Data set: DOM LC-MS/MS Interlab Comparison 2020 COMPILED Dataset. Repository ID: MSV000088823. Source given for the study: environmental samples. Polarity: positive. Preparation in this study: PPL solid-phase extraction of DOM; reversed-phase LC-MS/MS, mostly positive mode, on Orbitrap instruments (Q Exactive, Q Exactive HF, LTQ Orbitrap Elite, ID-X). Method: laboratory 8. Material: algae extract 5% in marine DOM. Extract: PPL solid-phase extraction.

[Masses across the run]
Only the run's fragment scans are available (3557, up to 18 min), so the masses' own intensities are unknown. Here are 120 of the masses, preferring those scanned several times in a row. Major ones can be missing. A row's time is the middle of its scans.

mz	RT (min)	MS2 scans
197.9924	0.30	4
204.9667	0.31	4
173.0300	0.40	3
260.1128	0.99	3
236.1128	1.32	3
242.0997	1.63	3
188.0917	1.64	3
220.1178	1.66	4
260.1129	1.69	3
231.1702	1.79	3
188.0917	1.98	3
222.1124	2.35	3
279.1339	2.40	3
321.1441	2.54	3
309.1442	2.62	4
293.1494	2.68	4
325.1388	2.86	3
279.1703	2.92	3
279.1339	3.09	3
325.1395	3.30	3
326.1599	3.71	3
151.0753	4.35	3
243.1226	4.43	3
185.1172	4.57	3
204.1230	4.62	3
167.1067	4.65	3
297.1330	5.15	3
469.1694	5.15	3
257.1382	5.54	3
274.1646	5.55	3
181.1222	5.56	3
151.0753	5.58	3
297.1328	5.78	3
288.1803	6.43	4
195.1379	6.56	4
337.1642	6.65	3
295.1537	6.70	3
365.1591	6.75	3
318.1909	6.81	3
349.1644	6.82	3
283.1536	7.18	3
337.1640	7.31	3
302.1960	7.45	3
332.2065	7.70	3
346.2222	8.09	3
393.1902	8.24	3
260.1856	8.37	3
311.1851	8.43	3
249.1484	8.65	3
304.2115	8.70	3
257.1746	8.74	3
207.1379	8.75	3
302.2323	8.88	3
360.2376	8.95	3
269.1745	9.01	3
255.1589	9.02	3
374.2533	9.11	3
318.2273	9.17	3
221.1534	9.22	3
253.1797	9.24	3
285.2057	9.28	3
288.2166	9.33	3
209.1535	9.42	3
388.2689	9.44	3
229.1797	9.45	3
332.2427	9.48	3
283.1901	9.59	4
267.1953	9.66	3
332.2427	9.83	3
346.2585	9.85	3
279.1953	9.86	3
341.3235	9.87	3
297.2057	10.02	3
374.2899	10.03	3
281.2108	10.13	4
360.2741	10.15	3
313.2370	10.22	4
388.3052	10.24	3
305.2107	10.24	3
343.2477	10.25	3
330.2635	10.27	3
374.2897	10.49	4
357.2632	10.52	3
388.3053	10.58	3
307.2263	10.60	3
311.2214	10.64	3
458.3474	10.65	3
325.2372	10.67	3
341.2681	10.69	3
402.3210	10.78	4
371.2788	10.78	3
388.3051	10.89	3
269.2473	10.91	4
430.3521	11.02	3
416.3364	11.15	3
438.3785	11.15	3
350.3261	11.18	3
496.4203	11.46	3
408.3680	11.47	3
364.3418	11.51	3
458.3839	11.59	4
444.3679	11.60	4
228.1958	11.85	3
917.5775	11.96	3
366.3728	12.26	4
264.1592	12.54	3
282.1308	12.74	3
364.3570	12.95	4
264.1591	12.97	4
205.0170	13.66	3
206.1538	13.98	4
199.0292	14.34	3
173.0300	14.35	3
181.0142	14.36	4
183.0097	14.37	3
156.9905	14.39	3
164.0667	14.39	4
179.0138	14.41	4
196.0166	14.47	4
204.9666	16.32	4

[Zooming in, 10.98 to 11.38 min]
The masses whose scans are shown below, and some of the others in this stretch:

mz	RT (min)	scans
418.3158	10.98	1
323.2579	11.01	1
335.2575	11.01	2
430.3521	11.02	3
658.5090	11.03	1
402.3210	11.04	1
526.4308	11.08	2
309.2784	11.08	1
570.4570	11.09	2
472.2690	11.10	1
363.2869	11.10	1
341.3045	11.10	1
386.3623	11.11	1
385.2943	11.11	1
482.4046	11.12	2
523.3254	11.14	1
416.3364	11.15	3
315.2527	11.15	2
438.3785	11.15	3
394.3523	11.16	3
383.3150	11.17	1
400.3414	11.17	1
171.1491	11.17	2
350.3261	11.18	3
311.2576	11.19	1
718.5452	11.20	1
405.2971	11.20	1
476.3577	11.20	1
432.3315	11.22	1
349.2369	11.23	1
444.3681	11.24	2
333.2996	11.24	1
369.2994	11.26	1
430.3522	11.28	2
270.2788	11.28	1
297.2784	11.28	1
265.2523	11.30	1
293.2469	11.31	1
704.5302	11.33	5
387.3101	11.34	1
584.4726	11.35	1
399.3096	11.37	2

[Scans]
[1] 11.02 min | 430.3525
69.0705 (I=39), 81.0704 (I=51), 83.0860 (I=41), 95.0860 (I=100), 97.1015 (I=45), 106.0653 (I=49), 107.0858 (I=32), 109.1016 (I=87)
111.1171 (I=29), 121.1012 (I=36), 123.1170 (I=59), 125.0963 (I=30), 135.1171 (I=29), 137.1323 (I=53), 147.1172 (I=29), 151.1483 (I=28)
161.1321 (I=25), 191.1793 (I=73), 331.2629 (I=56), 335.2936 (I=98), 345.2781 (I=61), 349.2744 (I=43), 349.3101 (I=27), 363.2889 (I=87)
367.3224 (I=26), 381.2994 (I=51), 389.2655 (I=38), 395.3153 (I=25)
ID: The ion is C24H48NO5+. (p = 1.00).
Assigned peaks:
- 69.0705 C5H9+
- 81.0704 C6H9+
- 83.0860 C6H11+
- 95.0860 C7H11+
- 97.1015 C7H13+
- 107.0858 C8H11+
- 109.1016 C8H13+
- 111.1171 C8H15+
- 121.1012 C9H13+
- 123.1170 C9H15+
- 125.0963 C8H13O+
- 135.1171 C10H15+
- 137.1323 C10H17+
- 147.1172 C11H15+
- 151.1483 C11H19+
- 161.1321 C12H17+
- 191.1793 C14H23+
- 331.2629 C22H35O2+
- 349.2744 C22H37O3+
- 349.3101 C23H41O2+
- 363.2889 C23H39O3+
- 367.3224 C23H43O3+ (loss of CH5NO2)
- 381.2994 C23H41O4+
- 395.3153 C24H43O4+ (loss of H2O + NH3)

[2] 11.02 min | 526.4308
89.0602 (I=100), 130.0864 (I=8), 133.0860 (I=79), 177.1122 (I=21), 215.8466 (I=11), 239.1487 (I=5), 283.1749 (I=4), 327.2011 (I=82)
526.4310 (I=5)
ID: Likely formula C27H56O8 ([M+NH4]+, ion C27H60NO8+). (p = 0.98).
Possible structures for C27H56O8 [M+NH4]+ (probability):
- CCCCCCCCCCCCCOCCOCCOCCOCCOCCOCCOCCO, p=0.19
- CCCCCCCCCCCC(C)OCCOCCOCCOCCOCCOCCOCCO (in silico), p=0.10
- not listed, p=0.71
Assigned peaks:
- 239.1487 C10H23O6+
- 283.1749 C12H27O7+
- 327.2011 C14H31O8+
- 526.4310 C27H60NO8+ precursor

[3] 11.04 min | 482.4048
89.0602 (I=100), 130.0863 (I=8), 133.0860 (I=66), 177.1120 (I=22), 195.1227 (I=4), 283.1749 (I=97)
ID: Likely formula C25H52O7 ([M+NH4]+, ion C25H56NO7+). (p = 0.92).
Possible structures for C25H52O7 [M+NH4]+ (probability):
- CCCCCCCCCCCCCOCCOCCOCCOCCOCCOCCO, p=0.28
- CCCCCCCCCCCC(C)OCCOCCOCCOCCOCCOCCO (in silico), p=0.06
- not listed, p=0.66
Assigned peaks:
- 195.1227 C8H19O5+
- 283.1749 C12H27O7+

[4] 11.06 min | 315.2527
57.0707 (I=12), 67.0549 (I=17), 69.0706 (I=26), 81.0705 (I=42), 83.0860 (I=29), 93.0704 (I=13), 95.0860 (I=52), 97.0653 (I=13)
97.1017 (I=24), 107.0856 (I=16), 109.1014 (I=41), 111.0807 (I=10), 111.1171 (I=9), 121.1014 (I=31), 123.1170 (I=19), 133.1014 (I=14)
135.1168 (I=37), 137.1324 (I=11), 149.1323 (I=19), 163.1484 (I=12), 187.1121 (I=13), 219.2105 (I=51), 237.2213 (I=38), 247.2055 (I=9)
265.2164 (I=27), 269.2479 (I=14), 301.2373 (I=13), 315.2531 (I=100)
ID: Likely formula C18H34O4 ([M+H]+, ion C18H35O4+). (p = 0.96).
Assigned peaks:
- 57.0707 C4H9+
- 67.0549 C5H7+
- 69.0706 C5H9+
- 81.0705 C6H9+
- 83.0860 C6H11+
- 93.0704 C7H9+
- 95.0860 C7H11+
- 97.0653 C6H9O+
- 97.1017 C7H13+
- 107.0856 C8H11+
- 109.1014 C8H13+
- 111.0807 C7H11O+
- 111.1171 C8H15+
- 121.1014 C9H13+
- 123.1170 C9H15+
- 133.1014 C10H13+
- 135.1168 C10H15+
- 137.1324 C10H17+
- 149.1323 C11H17+
- 163.1484 C12H19+
- 219.2105 C16H27+
- 237.2213 C16H29O+ (loss of C2H6O3)
- 247.2055 C17H27O+
- 265.2164 C17H29O2+
- 269.2479 C17H33O2+ (loss of CH2O2)
- 301.2373 C17H33O4+ (loss of CH2)
- 315.2531 C18H35O4+ precursor

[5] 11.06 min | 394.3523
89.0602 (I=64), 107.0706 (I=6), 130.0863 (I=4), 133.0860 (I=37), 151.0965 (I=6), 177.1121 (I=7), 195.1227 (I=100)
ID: Likely formula C21H44O5 ([M+NH4]+, ion C21H48NO5+). (p = 0.98). Likely class: Organooxygen compounds.
Possible structures for C21H44O5 [M+NH4]+ (probability):
- 2-[2-[2-(2-tridecoxyethoxy)ethoxy]ethoxy]ethanol, CCCCCCCCCCCCCOCCOCCOCCOCCO, p=0.13
- 2-[2-[2-(2-tridecan-7-yloxyethoxy)ethoxy]ethoxy]ethanol, CCCCCCC(CCCCCC)OCCOCCOCCOCCO, p=0.06
- CCCCCCCCCCCC(C)OCCOCCOCCOCCO (in silico), p=0.04
- not listed, p=0.77
Assigned peaks:
- 107.0706 C4H11O3+
- 151.0965 C6H15O4+
- 195.1227 C8H19O5+

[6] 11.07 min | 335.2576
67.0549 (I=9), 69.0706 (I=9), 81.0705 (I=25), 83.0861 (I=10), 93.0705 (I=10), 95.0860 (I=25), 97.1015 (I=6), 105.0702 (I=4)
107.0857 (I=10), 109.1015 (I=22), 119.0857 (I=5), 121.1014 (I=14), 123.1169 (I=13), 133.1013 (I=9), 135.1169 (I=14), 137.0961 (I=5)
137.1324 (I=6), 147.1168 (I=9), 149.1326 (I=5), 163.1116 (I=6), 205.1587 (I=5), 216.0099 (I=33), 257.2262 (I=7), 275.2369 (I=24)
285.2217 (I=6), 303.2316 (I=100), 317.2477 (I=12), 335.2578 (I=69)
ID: The ion is C21H35O3+. (p = 1.00).
Assigned peaks:
- 67.0549 C5H7+
- 69.0706 C5H9+
- 81.0705 C6H9+
- 83.0861 C6H11+
- 93.0705 C7H9+
- 95.0860 C7H11+
- 97.1015 C7H13+
- 105.0702 C8H9+
- 107.0857 C8H11+
- 109.1015 C8H13+
- 119.0857 C9H11+
- 121.1014 C9H13+
- 123.1169 C9H15+
- 133.1013 C10H13+
- 135.1169 C10H15+
- 137.0961 C9H13O+
- 137.1324 C10H17+
- 147.1168 C11H15+
- 149.1326 C11H17+
- 163.1116 C11H15O+
- 205.1587 C14H21O+
- 257.2262 C19H29+ (loss of C2H6O3)
- 275.2369 C19H31O+ (loss of C2H4O2)
- 285.2217 C20H29O+
- 303.2316 C20H31O2+ (loss of CH4O)
- 317.2477 C21H33O2+ (loss of H2O)
- 335.2578 C21H35O3+ precursor

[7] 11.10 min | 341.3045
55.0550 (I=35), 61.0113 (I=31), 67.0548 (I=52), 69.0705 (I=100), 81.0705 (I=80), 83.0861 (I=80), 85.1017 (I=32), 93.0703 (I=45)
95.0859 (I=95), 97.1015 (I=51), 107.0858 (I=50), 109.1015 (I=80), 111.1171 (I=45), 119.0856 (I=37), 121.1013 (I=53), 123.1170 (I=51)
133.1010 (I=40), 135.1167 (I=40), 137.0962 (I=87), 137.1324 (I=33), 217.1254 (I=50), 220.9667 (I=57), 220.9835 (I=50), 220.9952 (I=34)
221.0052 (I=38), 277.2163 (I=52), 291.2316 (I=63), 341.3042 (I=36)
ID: Likely formula C21H40O3 ([M+H]+, ion C21H41O3+). (p = 0.83).
Assigned peaks:
- 55.0550 C4H7+
- 67.0548 C5H7+
- 69.0705 C5H9+
- 81.0705 C6H9+
- 83.0861 C6H11+
- 85.1017 C6H13+
- 93.0703 C7H9+
- 95.0859 C7H11+
- 97.1015 C7H13+
- 107.0858 C8H11+
- 109.1015 C8H13+
- 111.1171 C8H15+
- 119.0856 C9H11+
- 121.1013 C9H13+
- 123.1170 C9H15+
- 133.1010 C10H13+
- 135.1167 C10H15+
- 137.0962 C9H13O+
- 137.1324 C10H17+
- 341.3042 C21H41O3+ precursor

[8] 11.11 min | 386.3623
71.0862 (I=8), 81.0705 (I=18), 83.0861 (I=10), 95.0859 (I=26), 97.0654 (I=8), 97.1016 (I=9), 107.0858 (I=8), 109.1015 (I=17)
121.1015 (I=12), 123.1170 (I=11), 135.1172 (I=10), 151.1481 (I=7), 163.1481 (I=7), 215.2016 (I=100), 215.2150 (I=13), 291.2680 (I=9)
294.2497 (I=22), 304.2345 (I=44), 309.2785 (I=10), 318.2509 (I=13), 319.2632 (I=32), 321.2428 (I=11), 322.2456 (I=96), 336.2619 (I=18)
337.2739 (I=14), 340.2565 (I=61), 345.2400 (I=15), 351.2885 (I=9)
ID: Ion formula probably C23H48NO3+. Some main peaks are unassigned, so the spectrum may be mixed.

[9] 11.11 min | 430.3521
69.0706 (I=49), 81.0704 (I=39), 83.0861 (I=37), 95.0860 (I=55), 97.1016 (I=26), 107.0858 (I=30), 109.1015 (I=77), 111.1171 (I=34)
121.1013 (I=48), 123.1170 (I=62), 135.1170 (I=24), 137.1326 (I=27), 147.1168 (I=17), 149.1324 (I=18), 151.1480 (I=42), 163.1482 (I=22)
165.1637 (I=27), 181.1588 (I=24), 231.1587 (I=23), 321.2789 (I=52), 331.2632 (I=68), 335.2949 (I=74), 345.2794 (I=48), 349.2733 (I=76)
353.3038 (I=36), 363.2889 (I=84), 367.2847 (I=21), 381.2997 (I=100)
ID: Likely formula C24H44O5 ([M+NH4]+, ion C24H48NO5+). (p = 0.94).
Assigned peaks:
- 69.0706 C5H9+
- 81.0704 C6H9+
- 83.0861 C6H11+
- 95.0860 C7H11+
- 97.1016 C7H13+
- 107.0858 C8H11+
- 109.1015 C8H13+
- 111.1171 C8H15+
- 121.1013 C9H13+
- 123.1170 C9H15+
- 135.1170 C10H15+
- 137.1326 C10H17+
- 147.1168 C11H15+
- 149.1324 C11H17+
- 151.1480 C11H19+
- 163.1482 C12H19+
- 165.1637 C12H21+
- 181.1588 C12H21O+
- 231.1587 C12H23O4+
- 321.2789 C21H37O2+
- 331.2632 C22H35O2+
- 335.2949 C22H39O2+
- 345.2794 C23H37O2+
- 349.2733 C22H37O3+
- 363.2889 C23H39O3+
- 367.2847 C22H39O4+
- 381.2997 C23H41O4+

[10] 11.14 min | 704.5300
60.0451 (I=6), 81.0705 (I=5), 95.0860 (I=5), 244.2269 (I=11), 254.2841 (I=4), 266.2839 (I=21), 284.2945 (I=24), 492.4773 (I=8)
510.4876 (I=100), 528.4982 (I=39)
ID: [M+H]+ of C38H73NO10; a weak lead is Alpha-Galactouronosylceramide II, CCCCCCCCCCCCCCCC(O)C(COC1OC(C(=O)O)C(O)C(O)C1O)NC(=O)C(O)CCCCCCCCCCCC or something close to it. (p = 0.70).
Assigned peaks:
- 60.0451 C2H6NO+
- 81.0705 C6H9+
- 95.0860 C7H11+
- 244.2269 C14H30NO2+
- 254.2841 C17H36N+
- 266.2839 C18H36N+
- 284.2945 C18H38NO+
- 492.4773 C32H62NO2+
- 510.4876 C32H64NO3+
- 528.4982 C32H66NO4+

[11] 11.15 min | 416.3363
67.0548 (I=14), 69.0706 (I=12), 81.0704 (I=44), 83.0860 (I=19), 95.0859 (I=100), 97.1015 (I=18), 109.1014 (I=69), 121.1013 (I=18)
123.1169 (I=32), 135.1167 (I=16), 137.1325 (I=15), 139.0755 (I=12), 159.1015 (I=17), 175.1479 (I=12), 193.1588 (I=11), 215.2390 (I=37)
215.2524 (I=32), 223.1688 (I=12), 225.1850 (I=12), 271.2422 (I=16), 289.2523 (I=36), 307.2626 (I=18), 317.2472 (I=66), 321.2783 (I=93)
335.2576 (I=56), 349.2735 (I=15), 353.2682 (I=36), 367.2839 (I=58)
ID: Likely formula C23H42O5 ([M+NH4]+, ion C23H46NO5+). (p = 0.98).
Assigned peaks:
- 67.0548 C5H7+
- 69.0706 C5H9+
- 81.0704 C6H9+
- 83.0860 C6H11+
- 95.0859 C7H11+
- 97.1015 C7H13+
- 109.1014 C8H13+
- 121.1013 C9H13+
- 123.1169 C9H15+
- 135.1167 C10H15+
- 137.1325 C10H17+
- 139.0755 C8H11O2+
- 159.1015 C8H15O3+
- 175.1479 C13H19+
- 193.1588 C13H21O+
- 225.1850 C14H25O2+
- 271.2422 C20H31+
- 289.2523 C20H33O+
- 317.2472 C21H33O2+
- 349.2735 C22H37O3+
- 353.2682 C21H37O4+
- 367.2839 C22H39O4+

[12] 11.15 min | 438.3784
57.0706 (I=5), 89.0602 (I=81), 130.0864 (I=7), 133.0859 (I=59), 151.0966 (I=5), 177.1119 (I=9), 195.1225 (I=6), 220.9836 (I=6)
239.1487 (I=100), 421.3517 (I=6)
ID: Likely formula C23H48O6 ([M+NH4]+, ion C23H52NO6+). (p = 0.95). Likely class: Organooxygen compounds.
Possible structures for C23H48O6 [M+NH4]+ (probability):
- 2-[2-[2-[2-(2-tridecoxyethoxy)ethoxy]ethoxy]ethoxy]ethanol, CCCCCCCCCCCCCOCCOCCOCCOCCOCCO, p=0.22
- CCCCCCCCCCCC(C)OCCOCCOCCOCCOCCO (in silico), p=0.05
- not listed, p=0.73
Assigned peaks:
- 57.0706 C4H9+
- 151.0966 C6H15O4+
- 195.1225 C8H19O5+
- 239.1487 C10H23O6+

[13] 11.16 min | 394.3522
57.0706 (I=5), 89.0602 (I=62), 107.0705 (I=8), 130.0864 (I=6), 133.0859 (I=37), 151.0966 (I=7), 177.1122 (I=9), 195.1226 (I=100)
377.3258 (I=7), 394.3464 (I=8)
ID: Likely formula C21H44O5 ([M+NH4]+, ion C21H48NO5+). (p = 0.98).
Possible structures for C21H44O5 [M+NH4]+ (probability):
- 2-[2-[2-(2-tridecoxyethoxy)ethoxy]ethoxy]ethanol, CCCCCCCCCCCCCOCCOCCOCCOCCO, p=0.13
- 2-[2-[2-(2-tridecan-7-yloxyethoxy)ethoxy]ethoxy]ethanol, CCCCCCC(CCCCCC)OCCOCCOCCOCCO, p=0.06
- CCCCCCCCCCCC(C)OCCOCCOCCOCCO (in silico), p=0.04
- not listed, p=0.77
Assigned peaks:
- 57.0706 C4H9+
- 107.0705 C4H11O3+
- 151.0966 C6H15O4+
- 195.1226 C8H19O5+
- 377.3258 C21H45O5+ (loss of NH3)

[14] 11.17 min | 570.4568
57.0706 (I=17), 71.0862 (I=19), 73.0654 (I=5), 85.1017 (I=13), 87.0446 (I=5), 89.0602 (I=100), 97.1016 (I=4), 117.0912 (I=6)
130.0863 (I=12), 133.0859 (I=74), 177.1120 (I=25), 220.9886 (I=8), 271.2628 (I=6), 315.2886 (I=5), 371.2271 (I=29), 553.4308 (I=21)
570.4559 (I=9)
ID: The ion is C29H64NO9+. (p = 1.00).
Assigned peaks:
- 57.0706 C4H9+
- 71.0862 C5H11+
- 73.0654 C4H9O+
- 85.1017 C6H13+
- 87.0446 C4H7O2+
- 89.0602 C4H9O2+
- 97.1016 C7H13+
- 117.0912 C6H13O2+
- 133.0859 C6H13O3+
- 177.1120 C8H17O4+
- 371.2271 C16H35O9+
- 553.4308 C29H61O9+ (loss of NH3)
- 570.4559 C29H64NO9+ precursor

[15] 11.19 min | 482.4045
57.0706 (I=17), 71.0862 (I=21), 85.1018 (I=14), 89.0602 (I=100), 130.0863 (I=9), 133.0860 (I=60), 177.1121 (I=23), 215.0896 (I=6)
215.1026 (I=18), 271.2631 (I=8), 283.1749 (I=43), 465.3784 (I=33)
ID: Likely formula C25H52O7 ([M+NH4]+, ion C25H56NO7+). (p = 0.86). Likely class: Organooxygen compounds.
Possible structures for C25H52O7 [M+NH4]+ (probability):
- CCCCCCCCCCCCCOCCOCCOCCOCCOCCOCCO, p=0.28
- CCCCCCCCCCCC(C)OCCOCCOCCOCCOCCOCCO (in silico), p=0.06
- not listed, p=0.66
Assigned peaks:
- 57.0706 C4H9+
- 71.0862 C5H11+
- 85.1018 C6H13+
- 283.1749 C12H27O7+
- 465.3784 C25H53O7+ (loss of NH3)

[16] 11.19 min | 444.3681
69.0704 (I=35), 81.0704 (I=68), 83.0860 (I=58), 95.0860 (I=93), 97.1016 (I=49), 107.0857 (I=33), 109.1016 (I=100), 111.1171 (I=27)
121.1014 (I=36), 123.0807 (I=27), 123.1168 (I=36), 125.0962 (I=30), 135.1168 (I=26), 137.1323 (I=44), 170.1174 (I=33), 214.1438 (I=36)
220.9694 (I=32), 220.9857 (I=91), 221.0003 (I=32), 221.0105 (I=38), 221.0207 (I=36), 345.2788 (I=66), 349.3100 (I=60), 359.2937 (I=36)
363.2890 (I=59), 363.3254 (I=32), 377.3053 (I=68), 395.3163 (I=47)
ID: The ion is C25H50NO5+. (p = 1.00).
Assigned peaks:
- 69.0704 C5H9+
- 81.0704 C6H9+
- 83.0860 C6H11+
- 95.0860 C7H11+
- 97.1016 C7H13+
- 107.0857 C8H11+
- 109.1016 C8H13+
- 111.1171 C8H15+
- 121.1014 C9H13+
- 123.0807 C8H11O+
- 123.1168 C9H15+
- 125.0962 C8H13O+
- 135.1168 C10H15+
- 137.1323 C10H17+
- 170.1174 C9H16NO2+
- 214.1438 C11H20NO3+
- 345.2788 C23H37O2+
- 349.3100 C23H41O2+
- 363.2890 C23H39O3+
- 363.3254 C24H43O2+
- 377.3053 C24H41O3+
- 395.3163 C24H43O4+

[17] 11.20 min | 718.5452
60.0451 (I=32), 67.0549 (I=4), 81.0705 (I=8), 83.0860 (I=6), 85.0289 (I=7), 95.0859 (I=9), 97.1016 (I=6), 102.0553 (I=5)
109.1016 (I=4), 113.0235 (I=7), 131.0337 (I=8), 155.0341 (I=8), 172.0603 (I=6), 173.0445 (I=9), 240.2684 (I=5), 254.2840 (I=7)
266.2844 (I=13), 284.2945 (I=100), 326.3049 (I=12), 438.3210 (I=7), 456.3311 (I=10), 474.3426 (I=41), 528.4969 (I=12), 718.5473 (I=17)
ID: Ion formula probably C39H76NO10+. (p = 0.53).
Assigned peaks:
- 60.0451 C2H6NO+
- 67.0549 C5H7+
- 81.0705 C6H9+
- 83.0860 C6H11+
- 85.0289 C4H5O2+
- 95.0859 C7H11+
- 97.1016 C7H13+
- 102.0553 C4H8NO2+
- 109.1016 C8H13+
- 113.0235 C5H5O3+
- 131.0337 C5H7O4+
- 155.0341 C7H7O4+
- 172.0603 C7H10NO4+
- 173.0445 C7H9O5+
- 240.2684 C16H34N+
- 254.2840 C17H36N+
- 266.2844 C18H36N+
- 284.2945 C18H38NO+
- 326.3049 C20H40NO2+
- 474.3426 C25H48NO7+
- 718.5473 C39H76NO10+ precursor

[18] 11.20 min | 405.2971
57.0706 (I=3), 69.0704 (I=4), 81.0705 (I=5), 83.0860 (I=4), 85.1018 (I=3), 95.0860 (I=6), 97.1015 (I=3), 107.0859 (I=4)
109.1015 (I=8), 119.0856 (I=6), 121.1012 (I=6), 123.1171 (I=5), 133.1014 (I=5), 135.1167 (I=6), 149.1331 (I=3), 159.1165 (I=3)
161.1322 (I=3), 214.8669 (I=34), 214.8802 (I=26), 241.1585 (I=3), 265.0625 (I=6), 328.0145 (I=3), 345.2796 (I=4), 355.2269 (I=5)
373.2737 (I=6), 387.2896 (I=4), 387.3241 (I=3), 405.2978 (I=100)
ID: The ion is C23H42NaO4+. Another ion of the same compound would help confirm this.

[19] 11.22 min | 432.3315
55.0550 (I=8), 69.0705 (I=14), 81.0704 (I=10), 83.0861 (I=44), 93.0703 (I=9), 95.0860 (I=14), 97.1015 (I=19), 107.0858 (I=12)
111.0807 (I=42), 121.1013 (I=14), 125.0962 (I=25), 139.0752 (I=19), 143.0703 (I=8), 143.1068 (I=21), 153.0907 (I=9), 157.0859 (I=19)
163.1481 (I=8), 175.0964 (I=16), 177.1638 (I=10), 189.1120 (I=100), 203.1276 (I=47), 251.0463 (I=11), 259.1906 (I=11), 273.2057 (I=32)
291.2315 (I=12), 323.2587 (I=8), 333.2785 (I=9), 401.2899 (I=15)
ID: Likely formula C23H42O6 ([M+NH4]+, ion C23H46NO6+). (p = 0.80).
Assigned peaks:
- 55.0550 C4H7+
- 69.0705 C5H9+
- 81.0704 C6H9+
- 83.0861 C6H11+
- 93.0703 C7H9+
- 95.0860 C7H11+
- 97.1015 C7H13+
- 107.0858 C8H11+
- 111.0807 C7H11O+
- 121.1013 C9H13+
- 125.0962 C8H13O+
- 139.0752 C8H11O2+
- 143.0703 C7H11O3+
- 143.1068 C8H15O2+
- 153.0907 C9H13O2+
- 157.0859 C8H13O3+
- 163.1481 C12H19+
- 175.0964 C8H15O4+
- 177.1638 C13H21+
- 189.1120 C9H17O4+
- 203.1276 C10H19O4+
- 259.1906 C14H27O4+
- 273.2057 C15H29O4+
- 323.2587 C20H35O3+
- 333.2785 C22H37O2+
- 401.2899 C22H41O6+ (loss of CH5N)

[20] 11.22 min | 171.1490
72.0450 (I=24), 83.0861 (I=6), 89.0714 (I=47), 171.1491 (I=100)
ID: Likely formula C9H18N2O ([M+H]+, ion C9H19N2O+). (p = 0.90).
Possible structures for C9H18N2O [M+H]+ (probability):
- 3-Cyclohexyl-1,1-dimethylurea, CN(C)C(=O)NC1CCCCC1, p=0.28
- not listed, p=0.72
Assigned peaks:
- 72.0450 C3H6NO+ (loss of C6H13N)
- 83.0861 C6H11+ (loss of C3H8N2O)
- 89.0714 C3H9N2O+ (loss of C6H10)
- 171.1491 C9H19N2O+ precursor

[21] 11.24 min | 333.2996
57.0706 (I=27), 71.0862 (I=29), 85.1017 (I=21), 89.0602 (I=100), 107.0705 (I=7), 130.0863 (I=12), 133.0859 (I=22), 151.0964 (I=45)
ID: [M+H]+ of C19H40O4; a weak lead is 2-[2-(2-tridecoxyethoxy)ethoxy]ethanol, CCCCCCCCCCCCCOCCOCCOCCO or something close to it. (p = 0.62).
Assigned peaks:
- 57.0706 C4H9+
- 71.0862 C5H11+
- 85.1017 C6H13+
- 107.0705 C4H11O3+
- 151.0964 C6H15O4+

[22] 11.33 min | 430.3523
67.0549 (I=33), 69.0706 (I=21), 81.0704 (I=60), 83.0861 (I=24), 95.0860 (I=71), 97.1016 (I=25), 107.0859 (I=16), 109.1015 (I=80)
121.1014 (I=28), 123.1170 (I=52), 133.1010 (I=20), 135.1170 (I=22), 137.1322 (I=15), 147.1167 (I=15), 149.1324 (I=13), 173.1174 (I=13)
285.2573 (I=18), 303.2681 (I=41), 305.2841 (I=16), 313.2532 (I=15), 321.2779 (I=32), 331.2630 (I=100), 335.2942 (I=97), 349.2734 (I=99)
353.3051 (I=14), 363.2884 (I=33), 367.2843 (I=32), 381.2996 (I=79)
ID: The ion is C24H48NO5+. (p = 1.00).
Assigned peaks:
- 67.0549 C5H7+
- 69.0706 C5H9+
- 81.0704 C6H9+
- 83.0861 C6H11+
- 95.0860 C7H11+
- 97.1016 C7H13+
- 107.0859 C8H11+
- 109.1015 C8H13+
- 121.1014 C9H13+
- 123.1170 C9H15+
- 133.1010 C10H13+
- 135.1170 C10H15+
- 137.1322 C10H17+
- 147.1167 C11H15+
- 149.1324 C11H17+
- 173.1174 C9H17O3+
- 303.2681 C21H35O+
- 305.2841 C21H37O+
- 313.2532 C22H33O+
- 331.2630 C22H35O2+
- 335.2942 C22H39O2+
- 349.2734 C22H37O3+
- 353.3051 C22H41O3+ (loss of C2H7NO2)
- 367.2843 C22H39O4+
- 381.2996 C23H41O4+

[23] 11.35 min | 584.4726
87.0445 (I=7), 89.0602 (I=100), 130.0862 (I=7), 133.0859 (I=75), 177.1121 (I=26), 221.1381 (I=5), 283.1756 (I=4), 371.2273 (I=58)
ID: [M+NH4]+ of C30H62O9; a weak lead is CCCCCCCCCCCCCCOCCOCCOCCOCCOCCOCCOCCOCCO or something close to it. (p = 0.58). Likely class: Organooxygen compounds.
Assigned peaks:
- 87.0445 C4H7O2+
- 89.0602 C4H9O2+
- 133.0859 C6H13O3+
- 177.1121 C8H17O4+
- 221.1381 C10H21O5+
- 283.1756 C12H27O7+
- 371.2273 C16H35O9+

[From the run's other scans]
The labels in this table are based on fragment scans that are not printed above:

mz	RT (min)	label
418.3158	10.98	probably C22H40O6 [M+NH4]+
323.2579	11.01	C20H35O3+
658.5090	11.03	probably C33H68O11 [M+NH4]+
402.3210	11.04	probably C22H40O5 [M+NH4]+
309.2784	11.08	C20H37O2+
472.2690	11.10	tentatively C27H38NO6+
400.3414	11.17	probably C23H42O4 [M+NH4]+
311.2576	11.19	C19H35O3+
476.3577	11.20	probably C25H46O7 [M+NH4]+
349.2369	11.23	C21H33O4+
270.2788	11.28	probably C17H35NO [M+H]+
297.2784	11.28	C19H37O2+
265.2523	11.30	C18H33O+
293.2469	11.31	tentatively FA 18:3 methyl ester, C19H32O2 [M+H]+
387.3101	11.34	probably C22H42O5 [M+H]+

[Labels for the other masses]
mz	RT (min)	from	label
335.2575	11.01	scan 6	C21H35O3+
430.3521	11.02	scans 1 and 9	probably C24H44O5 [M+NH4]+
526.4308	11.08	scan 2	probably C27H56O8 [M+NH4]+, in a PEG-type series, so probably a contaminant
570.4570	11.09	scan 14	C29H64NO9+, in a PEG-type series, so probably a contaminant
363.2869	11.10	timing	probably [M+Na]+ of the molecule that gives 341.3045 (C21H40O3)
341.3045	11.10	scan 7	probably C21H40O3 [M+H]+
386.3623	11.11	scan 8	tentatively C23H48NO3+ (the spectrum may be mixed)
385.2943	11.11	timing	probably [M+H]+ of the molecule that gives 402.3210 (C22H40O5)
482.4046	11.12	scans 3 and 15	probably C25H52O7 [M+NH4]+, in a PEG-type series, so probably a contaminant
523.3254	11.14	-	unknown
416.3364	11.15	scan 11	probably C23H42O5 [M+NH4]+
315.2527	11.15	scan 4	probably C18H34O4 [M+H]+
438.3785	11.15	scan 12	probably C23H48O6 [M+NH4]+, in a PEG-type series, so probably a contaminant
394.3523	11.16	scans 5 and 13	probably C21H44O5 [M+NH4]+, in a PEG-type series, so probably a contaminant
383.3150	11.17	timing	probably [M+H]+ of the molecule that gives 400.3414 (C23H42O4)
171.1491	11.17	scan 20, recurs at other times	probably C9H18N2O [M+H]+ (perhaps background, or a peak's tail)
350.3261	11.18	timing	probably [M+NH4]+ of the molecule that gives 333.2996 (tentatively 2-[2-(2-tridecoxyethoxy)ethoxy]ethanol or an isomer), usually a lab contaminant
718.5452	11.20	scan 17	tentatively C39H76NO10+
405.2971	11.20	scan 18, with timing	probably [M+Na]+ of the molecule that gives 400.3414 (C23H42O4)
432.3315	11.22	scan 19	probably C23H42O6 [M+NH4]+
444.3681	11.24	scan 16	C25H50NO5+
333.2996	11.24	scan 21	tentatively 2-[2-(2-tridecoxyethoxy)ethoxy]ethanol or an isomer, C19H40O4 [M+H]+, usually a lab contaminant
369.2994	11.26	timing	probably [M+H-H2O]+ of the molecule that gives 387.3101 (C22H42O5)
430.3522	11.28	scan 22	C24H48NO5+
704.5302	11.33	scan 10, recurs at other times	tentatively Alpha-Galactouronosylceramide II or an isomer, C38H73NO10 [M+H]+ (perhaps background, or a peak's tail)
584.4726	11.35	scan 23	tentatively CCCCCCCCCCCCCCOCCOCCOCCOCCOCCOCCOCCOCCO or an isomer, C30H62O9 [M+NH4]+, usually a lab contaminant
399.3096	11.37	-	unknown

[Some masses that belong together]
- At 11.04 min, 2 masses probably come from one molecule, C22H40O5: 402.3210 [M+NH4]+ and 385.2943 [M+H]+.
- At 11.10 min, 2 masses probably come from one molecule, C21H40O3: 341.3045 [M+H]+ and 363.2869 [M+Na]+.
- At 11.17 min, 3 masses probably come from one molecule, C23H42O4: 400.3414 [M+NH4]+, 383.3150 [M+H]+ and 405.2971 [M+Na]+.
- At 11.24 min, 2 masses probably come from one molecule, tentatively 2-[2-(2-tridecoxyethoxy)ethoxy]ethanol or an isomer (C19H40O4), usually a lab contaminant: 333.2996 [M+H]+ and 350.3261 [M+NH4]+.
- At 11.34 min, 2 masses probably come from one molecule, C22H42O5: 387.3101 [M+H]+ and 369.2994 [M+H-H2O]+.